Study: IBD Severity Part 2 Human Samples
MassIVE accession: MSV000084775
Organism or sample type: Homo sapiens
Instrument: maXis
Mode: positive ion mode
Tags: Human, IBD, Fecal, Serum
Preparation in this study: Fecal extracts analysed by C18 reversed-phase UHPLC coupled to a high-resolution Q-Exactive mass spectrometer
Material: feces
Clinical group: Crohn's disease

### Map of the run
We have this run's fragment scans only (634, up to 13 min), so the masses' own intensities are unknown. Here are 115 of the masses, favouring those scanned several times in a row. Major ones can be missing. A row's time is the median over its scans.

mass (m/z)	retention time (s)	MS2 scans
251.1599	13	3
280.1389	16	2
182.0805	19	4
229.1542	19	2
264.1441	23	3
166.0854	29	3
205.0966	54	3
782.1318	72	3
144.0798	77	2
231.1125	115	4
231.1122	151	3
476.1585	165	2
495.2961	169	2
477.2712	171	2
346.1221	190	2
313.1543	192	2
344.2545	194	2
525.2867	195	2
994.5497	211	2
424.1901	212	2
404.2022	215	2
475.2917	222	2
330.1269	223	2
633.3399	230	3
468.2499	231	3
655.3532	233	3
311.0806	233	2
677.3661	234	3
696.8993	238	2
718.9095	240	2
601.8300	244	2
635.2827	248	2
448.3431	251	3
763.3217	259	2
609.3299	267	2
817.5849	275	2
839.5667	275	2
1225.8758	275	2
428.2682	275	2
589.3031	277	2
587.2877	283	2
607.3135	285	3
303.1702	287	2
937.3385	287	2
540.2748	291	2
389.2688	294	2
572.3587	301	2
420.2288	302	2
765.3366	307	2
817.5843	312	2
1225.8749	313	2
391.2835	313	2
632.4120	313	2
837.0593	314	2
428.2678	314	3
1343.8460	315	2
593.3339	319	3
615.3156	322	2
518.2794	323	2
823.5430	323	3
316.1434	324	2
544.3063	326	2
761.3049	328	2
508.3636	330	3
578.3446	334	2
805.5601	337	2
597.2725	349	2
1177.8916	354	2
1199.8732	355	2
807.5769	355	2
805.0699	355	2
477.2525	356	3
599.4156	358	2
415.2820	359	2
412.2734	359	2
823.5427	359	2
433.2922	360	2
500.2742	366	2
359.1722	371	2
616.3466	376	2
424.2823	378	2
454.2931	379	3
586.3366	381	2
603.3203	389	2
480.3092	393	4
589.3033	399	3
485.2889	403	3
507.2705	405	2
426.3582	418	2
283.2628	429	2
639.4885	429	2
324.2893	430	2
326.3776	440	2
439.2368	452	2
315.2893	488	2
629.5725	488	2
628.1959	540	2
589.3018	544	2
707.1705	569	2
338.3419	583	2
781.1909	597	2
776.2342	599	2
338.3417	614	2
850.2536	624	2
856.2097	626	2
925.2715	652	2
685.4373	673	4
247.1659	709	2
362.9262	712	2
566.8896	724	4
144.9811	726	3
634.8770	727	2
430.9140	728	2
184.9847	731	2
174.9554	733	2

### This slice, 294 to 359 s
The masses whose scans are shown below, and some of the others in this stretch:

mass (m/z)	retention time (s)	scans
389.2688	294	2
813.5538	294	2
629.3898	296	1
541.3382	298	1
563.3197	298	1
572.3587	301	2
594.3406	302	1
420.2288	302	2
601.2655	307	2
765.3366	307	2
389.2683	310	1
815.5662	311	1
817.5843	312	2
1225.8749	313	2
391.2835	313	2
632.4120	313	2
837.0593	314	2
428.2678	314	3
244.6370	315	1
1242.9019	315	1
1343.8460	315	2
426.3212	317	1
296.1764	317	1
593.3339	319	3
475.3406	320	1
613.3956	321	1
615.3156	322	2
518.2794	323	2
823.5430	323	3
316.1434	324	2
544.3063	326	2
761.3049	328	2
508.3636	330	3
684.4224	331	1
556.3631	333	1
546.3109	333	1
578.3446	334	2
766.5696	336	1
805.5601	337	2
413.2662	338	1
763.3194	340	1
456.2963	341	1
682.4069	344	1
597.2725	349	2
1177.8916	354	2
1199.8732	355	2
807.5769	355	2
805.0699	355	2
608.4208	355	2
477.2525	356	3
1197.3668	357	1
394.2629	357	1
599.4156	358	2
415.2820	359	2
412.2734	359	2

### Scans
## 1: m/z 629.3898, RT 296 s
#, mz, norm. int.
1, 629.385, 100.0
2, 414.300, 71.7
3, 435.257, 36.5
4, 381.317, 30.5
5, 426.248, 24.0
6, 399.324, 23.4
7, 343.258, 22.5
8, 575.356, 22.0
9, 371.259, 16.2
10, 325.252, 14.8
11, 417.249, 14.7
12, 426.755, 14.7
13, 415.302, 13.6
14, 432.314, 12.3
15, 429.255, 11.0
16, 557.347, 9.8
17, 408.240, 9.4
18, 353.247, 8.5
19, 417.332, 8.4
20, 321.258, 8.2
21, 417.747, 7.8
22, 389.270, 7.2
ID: Tentative composition C33H57O11+. This ion alone may not settle the call.

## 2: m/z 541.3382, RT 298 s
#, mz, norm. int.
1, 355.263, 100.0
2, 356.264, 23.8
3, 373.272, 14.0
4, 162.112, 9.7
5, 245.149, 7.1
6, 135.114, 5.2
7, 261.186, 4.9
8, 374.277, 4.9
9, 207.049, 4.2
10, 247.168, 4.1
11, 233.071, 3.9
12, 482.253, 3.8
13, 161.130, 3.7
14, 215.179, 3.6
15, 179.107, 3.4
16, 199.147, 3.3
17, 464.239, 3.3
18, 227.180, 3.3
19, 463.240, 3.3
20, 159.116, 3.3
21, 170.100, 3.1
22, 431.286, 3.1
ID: Likely formula C29H48O9 ([M+H]+, ion C29H49O9+). Some main peaks are unassigned, so the spectrum may be mixed.

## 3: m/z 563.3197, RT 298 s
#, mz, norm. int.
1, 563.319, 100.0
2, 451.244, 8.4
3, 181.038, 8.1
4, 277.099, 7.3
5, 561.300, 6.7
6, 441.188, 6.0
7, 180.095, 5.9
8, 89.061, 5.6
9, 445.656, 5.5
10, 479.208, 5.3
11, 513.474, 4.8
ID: Comes out with scan 2, and the two masses fit one molecule, C29H48O9, as [M+H]+ there and [M+Na]+ here. That would make the ion C29H48NaO9+.

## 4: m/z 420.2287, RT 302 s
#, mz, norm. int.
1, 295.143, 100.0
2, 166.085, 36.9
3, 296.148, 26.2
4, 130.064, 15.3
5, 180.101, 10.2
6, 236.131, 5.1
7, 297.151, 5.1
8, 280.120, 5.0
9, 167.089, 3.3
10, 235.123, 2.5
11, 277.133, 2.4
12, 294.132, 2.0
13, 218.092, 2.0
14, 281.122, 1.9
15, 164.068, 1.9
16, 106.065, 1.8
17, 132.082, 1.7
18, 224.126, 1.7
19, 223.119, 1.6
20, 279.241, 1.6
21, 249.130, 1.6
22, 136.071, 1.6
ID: Tentative composition C25H30N3O3+. Confidence 0.61.
Peaks:
  130.064 C9H8N+
  166.085 C9H12NO2+
  180.101 C10H14NO2+
  295.143 C18H19N2O2+

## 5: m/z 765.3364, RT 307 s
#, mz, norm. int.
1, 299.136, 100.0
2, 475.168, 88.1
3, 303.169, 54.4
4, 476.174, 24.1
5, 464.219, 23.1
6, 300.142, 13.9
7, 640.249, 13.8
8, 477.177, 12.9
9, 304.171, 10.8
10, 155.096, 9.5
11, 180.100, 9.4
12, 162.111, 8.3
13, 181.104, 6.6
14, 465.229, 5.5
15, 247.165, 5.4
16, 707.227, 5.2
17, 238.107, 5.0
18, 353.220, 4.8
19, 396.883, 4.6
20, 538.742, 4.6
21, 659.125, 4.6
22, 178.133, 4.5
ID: Likely formula C39H48N4O12 ([M+H]+, ion C39H49N4O12+). Confidence 0.73. Likely class: Tetrapyrroles and derivatives.
Peaks:
  162.111 C7H16NO3+
  178.133 C10H16N3+
  180.100 C10H14NO2+
  238.107 C12H16NO4+
  299.136 C17H19N2O3+
  303.169 C17H23N2O3+
  353.220 C22H29N2O2+
  477.177 C18H29N4O11+

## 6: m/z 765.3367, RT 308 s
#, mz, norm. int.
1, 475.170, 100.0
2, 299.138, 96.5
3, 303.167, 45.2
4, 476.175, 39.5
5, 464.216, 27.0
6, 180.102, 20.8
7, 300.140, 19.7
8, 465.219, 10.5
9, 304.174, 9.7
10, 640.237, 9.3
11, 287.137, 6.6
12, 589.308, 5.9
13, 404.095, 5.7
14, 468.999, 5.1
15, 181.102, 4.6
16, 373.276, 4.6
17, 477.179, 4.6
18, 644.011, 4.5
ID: Likely formula C39H48N4O12 ([M+H]+, ion C39H49N4O12+). Confidence 0.75. Likely class: Tetrapyrroles and derivatives.
Peaks:
  180.102 C10H14NO2+
  287.137 C16H19N2O3+
  303.167 C17H23N2O3+
  304.174 C14H26NO6+
  373.276 C18H37N4O4+
  404.095 C19H18NO9+
  640.237 C33H38NO12+

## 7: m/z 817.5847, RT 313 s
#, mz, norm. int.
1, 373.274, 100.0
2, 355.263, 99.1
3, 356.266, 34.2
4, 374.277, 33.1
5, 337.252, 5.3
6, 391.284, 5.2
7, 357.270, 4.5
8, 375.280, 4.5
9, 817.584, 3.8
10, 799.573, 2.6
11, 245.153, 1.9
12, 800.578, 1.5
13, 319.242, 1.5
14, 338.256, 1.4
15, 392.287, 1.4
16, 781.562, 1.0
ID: Ion formula C48H81O10+; adduct and structure open.

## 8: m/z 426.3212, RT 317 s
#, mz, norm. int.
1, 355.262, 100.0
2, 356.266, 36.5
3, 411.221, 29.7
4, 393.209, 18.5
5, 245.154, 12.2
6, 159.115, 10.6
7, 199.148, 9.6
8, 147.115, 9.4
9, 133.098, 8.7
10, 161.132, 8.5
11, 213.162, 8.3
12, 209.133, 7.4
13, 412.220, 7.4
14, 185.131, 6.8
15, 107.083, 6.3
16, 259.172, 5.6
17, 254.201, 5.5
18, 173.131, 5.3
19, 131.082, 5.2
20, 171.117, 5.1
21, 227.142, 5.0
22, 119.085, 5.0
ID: [M+NH4]+ of C24H40O5. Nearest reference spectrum cholic acid, CC(CCC(=O)O)C1CCC2C3C(O)CC4CC(O)CCC4(C)C3CC(O)C12C; the fit is partial, so an isomer is as likely.
Peaks:
  119.085 C9H11+
  147.115 C11H15+
  159.115 C12H15+
  161.132 C12H17+
  171.117 C13H15+
  173.131 C13H17+
  185.131 C14H17+
  199.148 C15H19+
  213.162 C16H21+
  227.142 C16H19O+
  355.262 C24H35O2+

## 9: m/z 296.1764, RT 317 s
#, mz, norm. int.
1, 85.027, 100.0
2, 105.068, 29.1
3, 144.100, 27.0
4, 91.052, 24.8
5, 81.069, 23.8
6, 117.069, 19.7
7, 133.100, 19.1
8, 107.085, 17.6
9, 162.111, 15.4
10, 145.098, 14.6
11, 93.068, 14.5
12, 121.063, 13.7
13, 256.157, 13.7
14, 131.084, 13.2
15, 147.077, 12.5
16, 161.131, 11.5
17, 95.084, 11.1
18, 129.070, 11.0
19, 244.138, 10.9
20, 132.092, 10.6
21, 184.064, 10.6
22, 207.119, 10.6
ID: Low-mass fragments fit 133.100 C10H13+, 117.069 C9H9+, 107.085 C8H11+, 85.027 C4H5O2+. Formula: undetermined. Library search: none.

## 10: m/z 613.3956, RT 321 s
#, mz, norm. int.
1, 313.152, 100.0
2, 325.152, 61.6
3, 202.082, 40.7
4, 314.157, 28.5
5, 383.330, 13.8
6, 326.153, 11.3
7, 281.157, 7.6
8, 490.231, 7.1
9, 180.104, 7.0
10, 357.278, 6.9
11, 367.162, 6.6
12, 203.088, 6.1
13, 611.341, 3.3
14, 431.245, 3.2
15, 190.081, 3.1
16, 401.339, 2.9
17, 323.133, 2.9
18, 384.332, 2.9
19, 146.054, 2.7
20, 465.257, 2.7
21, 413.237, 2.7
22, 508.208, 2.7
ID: Ion formula C33H57O10+; adduct and structure open. This scan alone may not settle the call.

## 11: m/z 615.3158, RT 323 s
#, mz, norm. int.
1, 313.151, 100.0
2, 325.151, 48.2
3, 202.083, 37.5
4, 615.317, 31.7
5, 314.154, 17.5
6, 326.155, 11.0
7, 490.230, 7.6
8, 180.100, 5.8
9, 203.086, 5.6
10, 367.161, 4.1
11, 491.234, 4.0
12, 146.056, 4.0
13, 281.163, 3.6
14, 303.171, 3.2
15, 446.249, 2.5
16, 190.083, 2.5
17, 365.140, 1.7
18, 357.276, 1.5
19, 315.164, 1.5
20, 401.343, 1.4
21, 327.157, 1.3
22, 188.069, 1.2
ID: Likely Urobilinogen, CCC1=C(C)C(Cc2[nH]c(Cc3[nH]c(CC4NC(=O)C(C)=C4CC)c(C)c3CCC(=O)O)c(CCC(=O)O)c2C)NC1=O (C33H44N4O6, [M+Na]+). Confidence 0.72. Likely class: Tetrapyrroles and derivatives.
Candidates for C33H44N4O6 [M+Na]+, with the chance of each:
  Urobilinogen, CCC1=C(C)C(Cc2[nH]c(Cc3[nH]c(CC4NC(=O)C(C)=C4CC)c(C)c3CCC(=O)O)c(CCC(=O)O)c2C)NC1=O: 0.72
  CCC1=C(C)C(Cc2[nH]c(Cc3[nH]c(CC4NC(=O)C(CC)=C4C)c(C)c3CCC(=O)O)c(CCC(=O)O)c2C)NC1=O: 0.08
  not listed: 0.20
Peaks:
  180.100 C10H14NO2+
  202.083 C10H13NNaO2+
  491.234 C28H36NaO6+
  615.317 C33H44N4NaO6+ precursor

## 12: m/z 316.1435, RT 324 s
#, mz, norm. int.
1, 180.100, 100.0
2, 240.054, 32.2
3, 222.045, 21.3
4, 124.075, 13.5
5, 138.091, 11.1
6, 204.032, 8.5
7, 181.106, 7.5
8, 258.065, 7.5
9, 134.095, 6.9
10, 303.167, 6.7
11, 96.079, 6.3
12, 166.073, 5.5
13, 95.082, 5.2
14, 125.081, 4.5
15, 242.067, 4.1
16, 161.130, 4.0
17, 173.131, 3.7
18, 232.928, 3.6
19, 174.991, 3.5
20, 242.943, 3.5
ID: Probably not a sample metabolite as such: calcium adduct ion, CaC13H26NO5+. Confidence 0.51.

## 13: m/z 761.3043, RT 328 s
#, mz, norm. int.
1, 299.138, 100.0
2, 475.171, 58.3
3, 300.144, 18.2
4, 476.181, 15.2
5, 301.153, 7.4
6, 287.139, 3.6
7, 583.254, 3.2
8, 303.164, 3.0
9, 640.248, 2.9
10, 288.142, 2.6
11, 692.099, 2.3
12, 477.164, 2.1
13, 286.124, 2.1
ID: Tentative composition C39H45N4O12+. Confidence 0.69.
Peaks:
  301.153 C17H21N2O3+

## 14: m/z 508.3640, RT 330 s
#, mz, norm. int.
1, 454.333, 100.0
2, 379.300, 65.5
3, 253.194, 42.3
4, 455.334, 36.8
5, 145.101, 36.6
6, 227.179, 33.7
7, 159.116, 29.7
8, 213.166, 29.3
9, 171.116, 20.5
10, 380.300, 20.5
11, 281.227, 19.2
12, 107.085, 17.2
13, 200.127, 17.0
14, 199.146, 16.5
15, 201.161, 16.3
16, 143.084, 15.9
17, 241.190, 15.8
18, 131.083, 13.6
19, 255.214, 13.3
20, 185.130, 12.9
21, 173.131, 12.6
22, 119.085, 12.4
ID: Likely formula C29H49NO6 ([M+H]+, ion C29H50NO6+). Confidence 0.95. Likely class: Steroids and steroid derivatives.
Candidates for C29H49NO6 [M+H]+, with the chance of each:
  CC(CCCC(C)C1CCC2C3C(O)CC4CC(O)CCC4(C)C3CC(O)C12C)C(=O)NCC(=O)O (in silico): 0.16
  not listed: 0.84
Peaks:
  107.085 C8H11+
  119.085 C9H11+
  131.083 C10H11+
  143.084 C11H11+
  145.101 C11H13+
  159.116 C12H15+
  171.116 C13H15+
  173.131 C13H17+
  185.130 C14H17+
  199.146 C15H19+
  200.127 C10H18NO3+
  201.161 C15H21+
  227.179 C17H23+
  253.194 C19H25+
  379.300 C20H43O6+
  380.300 C19H42NO6+

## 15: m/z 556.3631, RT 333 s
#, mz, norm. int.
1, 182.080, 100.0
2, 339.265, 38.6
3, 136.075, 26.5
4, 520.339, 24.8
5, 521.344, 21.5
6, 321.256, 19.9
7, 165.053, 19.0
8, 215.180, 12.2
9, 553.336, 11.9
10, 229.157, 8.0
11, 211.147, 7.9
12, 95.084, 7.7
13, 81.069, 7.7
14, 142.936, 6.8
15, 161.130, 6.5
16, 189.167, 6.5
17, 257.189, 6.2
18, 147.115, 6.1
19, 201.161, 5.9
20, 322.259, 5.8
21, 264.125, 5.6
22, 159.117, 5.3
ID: [M+H]+ of C33H49NO6; probably Tyr-DCA, CC(CCC(=O)NC(Cc1ccc(O)cc1)C(=O)O)C1CCC2C3CCC4CC(O)CCC4(C)C3CC(O)C12C or a near isomer. Confidence 0.90.
Candidates for C33H49NO6 [M+H]+, with the chance of each:
  Tyr-DCA, CC(CCC(=O)NC(Cc1ccc(O)cc1)C(=O)O)C1CCC2C3CCC4CC(O)CCC4(C)C3CC(O)C12C: 0.34
  Tyr-CDCA, CC(CCC(=O)NC(Cc1ccc(O)cc1)C(=O)O)C1CCC2C3C(O)CC4CC(O)CCC4(C)C3CCC12C: 0.05
  not listed: 0.61
Peaks:
  81.069 C6H9+
  95.084 C7H11+
  136.075 C8H10NO+
  147.115 C11H15+
  161.130 C12H17+
  165.053 C9H9O3+
  182.080 C9H12NO3+
  201.161 C15H21+
  211.147 C16H19+
  229.157 C16H21O+
  257.189 C18H25O+
  321.256 C24H33+
  339.265 C24H35O+
  520.339 C33H46NO4+ loss of 2 H2O

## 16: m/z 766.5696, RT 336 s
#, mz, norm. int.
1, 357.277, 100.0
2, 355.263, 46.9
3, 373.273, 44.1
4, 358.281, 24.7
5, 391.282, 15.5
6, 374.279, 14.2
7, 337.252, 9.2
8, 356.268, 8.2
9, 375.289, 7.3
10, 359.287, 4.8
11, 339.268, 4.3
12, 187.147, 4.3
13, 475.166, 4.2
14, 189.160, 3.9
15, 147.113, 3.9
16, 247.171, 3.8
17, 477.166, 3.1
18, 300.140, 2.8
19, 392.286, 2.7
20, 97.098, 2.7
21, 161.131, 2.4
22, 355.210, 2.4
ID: Tentative composition C48H77O7+. The selected precursor is its M+1 isotope peak. Confidence 0.59.

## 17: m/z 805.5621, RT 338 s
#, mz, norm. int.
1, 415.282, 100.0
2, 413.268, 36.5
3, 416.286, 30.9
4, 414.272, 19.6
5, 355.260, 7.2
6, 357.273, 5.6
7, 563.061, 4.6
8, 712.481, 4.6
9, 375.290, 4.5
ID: Tentative composition C48H78NaO8+. Confidence 0.64. Likely class: Steroids and steroid derivatives.
Candidates for C48H78O8 [M+Na]+, with the chance of each:
  CC(CCC(=O)OC1CCC2(C)C(C1)CC(O)C1C2CC(O)C2(C)C(C(C)CCC(=O)O)CCC12)C1CCC2C3CCC4CC(O)CCC4(C)C3CC(O)C12C: 0.13
  CC(CCC(=O)OC1CCC2(C)C(C1)CC(O)C1C2CC(O)C2(C)C(C(C)CCC(=O)O)CCC12)C1CCC2C3C(O)CC4CC(O)CCC4(C)C3CCC12C: 0.11
  not listed: 0.76
Peaks:
  357.273 C22H38NaO2+
  413.268 C26H37O4+
  415.282 C26H39O4+

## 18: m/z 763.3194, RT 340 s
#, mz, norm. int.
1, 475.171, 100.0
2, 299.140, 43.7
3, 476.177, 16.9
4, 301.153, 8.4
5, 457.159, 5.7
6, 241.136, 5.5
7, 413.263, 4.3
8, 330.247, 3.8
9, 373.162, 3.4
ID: Tentative composition C39H47N4O12+. Confidence 0.61.
Peaks:
  241.136 C8H21N2O6+
  299.140 C22H19O+
  301.153 C17H21N2O3+
  475.171 C28H27O7+

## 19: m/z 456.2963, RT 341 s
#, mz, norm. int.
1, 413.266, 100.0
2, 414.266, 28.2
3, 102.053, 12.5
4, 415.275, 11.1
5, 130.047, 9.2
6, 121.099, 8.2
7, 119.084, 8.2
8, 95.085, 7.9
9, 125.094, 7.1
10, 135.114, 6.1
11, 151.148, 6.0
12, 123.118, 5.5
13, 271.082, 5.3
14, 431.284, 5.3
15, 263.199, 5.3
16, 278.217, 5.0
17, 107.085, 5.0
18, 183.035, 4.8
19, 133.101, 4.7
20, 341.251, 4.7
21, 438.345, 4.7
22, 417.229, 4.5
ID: Low-mass fragments fit 151.148 C11H19+, 95.085 C7H11+. Formula: undetermined. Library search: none.

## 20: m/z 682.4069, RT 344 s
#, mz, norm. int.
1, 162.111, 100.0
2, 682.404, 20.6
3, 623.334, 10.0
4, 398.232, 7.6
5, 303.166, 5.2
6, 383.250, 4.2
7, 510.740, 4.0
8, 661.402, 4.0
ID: Candidate ion formulas, none certain: C36H61NO9P+, score 0.12. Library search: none.

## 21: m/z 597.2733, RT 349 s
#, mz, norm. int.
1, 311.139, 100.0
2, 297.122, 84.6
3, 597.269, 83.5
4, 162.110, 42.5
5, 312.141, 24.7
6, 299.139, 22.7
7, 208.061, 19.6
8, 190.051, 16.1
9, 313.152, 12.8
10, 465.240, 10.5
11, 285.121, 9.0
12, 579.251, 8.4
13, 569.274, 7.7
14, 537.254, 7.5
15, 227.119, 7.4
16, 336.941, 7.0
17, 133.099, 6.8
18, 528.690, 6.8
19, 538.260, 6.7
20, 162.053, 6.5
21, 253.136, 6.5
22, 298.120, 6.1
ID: Likely formula C34H36N4O6 ([M+H]+, ion C34H37N4O6+). Confidence 0.85. Likely class: Tetrapyrroles and derivatives.
Candidates for C34H36N4O6 [M+H]+, with the chance of each:
  C=CC1=C(C)C(C=c2[nH]c(=Cc3[nH]c(C=C4NC(=O)C(C)=C4C=C)c(C)c3CCC(=O)O)c(CCC(=O)OC)c2C)=NC1=O (in silico): 0.05
  C=CC1=C(C)C(C=c2[nH]c(=Cc3[nH]c(C=C4NC(=O)C(C)=C4C=C)c(C)c3CCC(=O)OC)c(CCC(=O)O)c2C)=NC1=O (in silico): 0.05
  not listed: 0.90
Peaks:
  133.099 C10H13+
  162.053 C9H8NO2+
  162.110 C7H16NO3+
  253.136 C9H21N2O6+
  285.121 C16H17N2O3+
  297.122 C17H17N2O3+
  298.120 C21H16NO+
  313.152 C18H21N2O3+
  465.240 C32H33O3+
  569.274 C33H37N4O5+ loss of CO
  579.251 C34H35N4O5+ loss of H2O
  597.269 C34H37N4O6+ precursor

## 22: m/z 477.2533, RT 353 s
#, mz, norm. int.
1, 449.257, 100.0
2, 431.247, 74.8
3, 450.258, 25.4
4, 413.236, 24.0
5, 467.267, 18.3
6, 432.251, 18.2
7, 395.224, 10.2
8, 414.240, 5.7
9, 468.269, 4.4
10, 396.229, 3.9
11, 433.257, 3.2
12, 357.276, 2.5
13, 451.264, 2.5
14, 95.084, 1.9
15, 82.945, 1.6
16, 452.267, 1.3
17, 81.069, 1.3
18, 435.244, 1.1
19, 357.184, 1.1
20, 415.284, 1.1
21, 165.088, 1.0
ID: Precursor loses CO to 449.257, CH2O2 + H2O to 413.236. Candidate ion formulas, none certain: C24H37N4O4S+, score 0.08. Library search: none.

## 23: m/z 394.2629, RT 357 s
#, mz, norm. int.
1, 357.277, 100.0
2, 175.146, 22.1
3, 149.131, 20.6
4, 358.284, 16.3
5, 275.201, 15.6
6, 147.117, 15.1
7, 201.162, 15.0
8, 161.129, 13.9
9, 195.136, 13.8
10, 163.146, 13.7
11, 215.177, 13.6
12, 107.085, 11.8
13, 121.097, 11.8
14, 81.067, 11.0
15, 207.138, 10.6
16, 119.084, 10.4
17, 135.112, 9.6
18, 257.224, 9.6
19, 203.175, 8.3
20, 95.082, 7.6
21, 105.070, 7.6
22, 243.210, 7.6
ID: Precursor loses HCl to 358.284. Low-mass fragments fit 119.084 C9H11+, 107.085 C8H11+. Formula: undetermined. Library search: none.

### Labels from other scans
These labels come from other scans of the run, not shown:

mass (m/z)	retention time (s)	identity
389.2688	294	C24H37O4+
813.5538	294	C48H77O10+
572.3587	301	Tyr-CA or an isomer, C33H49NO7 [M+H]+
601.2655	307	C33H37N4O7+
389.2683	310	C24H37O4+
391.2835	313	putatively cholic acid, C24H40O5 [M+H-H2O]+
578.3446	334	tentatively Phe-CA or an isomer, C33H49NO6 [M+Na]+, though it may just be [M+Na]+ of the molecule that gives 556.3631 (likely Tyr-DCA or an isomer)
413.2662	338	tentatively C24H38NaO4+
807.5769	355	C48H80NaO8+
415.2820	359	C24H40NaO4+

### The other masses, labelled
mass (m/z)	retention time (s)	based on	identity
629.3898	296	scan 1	tentatively C33H57O11+
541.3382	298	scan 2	probably C29H48O9 [M+H]+ (the spectrum may be mixed)
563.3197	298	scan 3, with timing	probably [M+Na]+ of the molecule that gives 541.3382 (C29H48O9)
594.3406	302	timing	probably [M+Na]+ of the molecule that gives 572.3587 (Tyr-CA or an isomer)
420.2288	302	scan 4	tentatively C25H30N3O3+
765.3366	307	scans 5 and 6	probably C39H48N4O12 [M+H]+
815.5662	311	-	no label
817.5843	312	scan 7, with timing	probably [2M+H]+ of the molecule that gives 391.2835 (putatively cholic acid)
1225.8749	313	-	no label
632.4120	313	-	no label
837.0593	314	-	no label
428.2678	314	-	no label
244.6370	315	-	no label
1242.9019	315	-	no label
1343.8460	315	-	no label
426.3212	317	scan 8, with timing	probably [M+NH4]+ of the molecule that gives 391.2835 (putatively cholic acid)
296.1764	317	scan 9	no label
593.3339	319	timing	probably [M+H]+ of the molecule that gives 615.3156 (likely Urobilinogen)
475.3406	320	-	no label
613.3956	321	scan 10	probably C33H57O10+
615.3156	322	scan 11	likely Urobilinogen, C33H44N4O6 [M+Na]+
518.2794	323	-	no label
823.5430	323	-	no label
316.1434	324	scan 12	probably a calcium adduct ion
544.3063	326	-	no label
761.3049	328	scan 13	tentatively C39H45N4O12+
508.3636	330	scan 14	probably C29H49NO6 [M+H]+
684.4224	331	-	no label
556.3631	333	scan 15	likely Tyr-DCA or an isomer, C33H49NO6 [M+H]+
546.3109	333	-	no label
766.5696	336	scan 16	perhaps an isotope peak of C48H77O7+
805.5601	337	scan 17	tentatively C48H78NaO8+
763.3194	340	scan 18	tentatively C39H47N4O12+
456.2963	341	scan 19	no label
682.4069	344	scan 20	no label
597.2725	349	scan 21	probably C34H36N4O6 [M+H]+
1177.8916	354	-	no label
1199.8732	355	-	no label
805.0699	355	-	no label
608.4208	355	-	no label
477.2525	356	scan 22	no label
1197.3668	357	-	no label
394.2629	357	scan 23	no label
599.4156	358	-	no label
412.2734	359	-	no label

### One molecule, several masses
- At 298 s, 2 masses probably come from one molecule, C29H48O9: 541.3382 [M+H]+ and 563.3197 [M+Na]+.
- At 301 s, 2 masses probably come from one molecule, Tyr-CA or an isomer (C33H49NO7): 572.3587 [M+H]+ and 594.3406 [M+Na]+.
- At 313 s, 3 masses probably come from one molecule, putatively cholic acid (C24H40O5): 391.2835 [M+H-H2O]+, 426.3212 [M+NH4]+ and 817.5843 [2M+H]+.
- At 322 s, 2 masses probably come from one molecule, likely Urobilinogen (C33H44N4O6): 615.3156 [M+Na]+ and 593.3339 [M+H]+.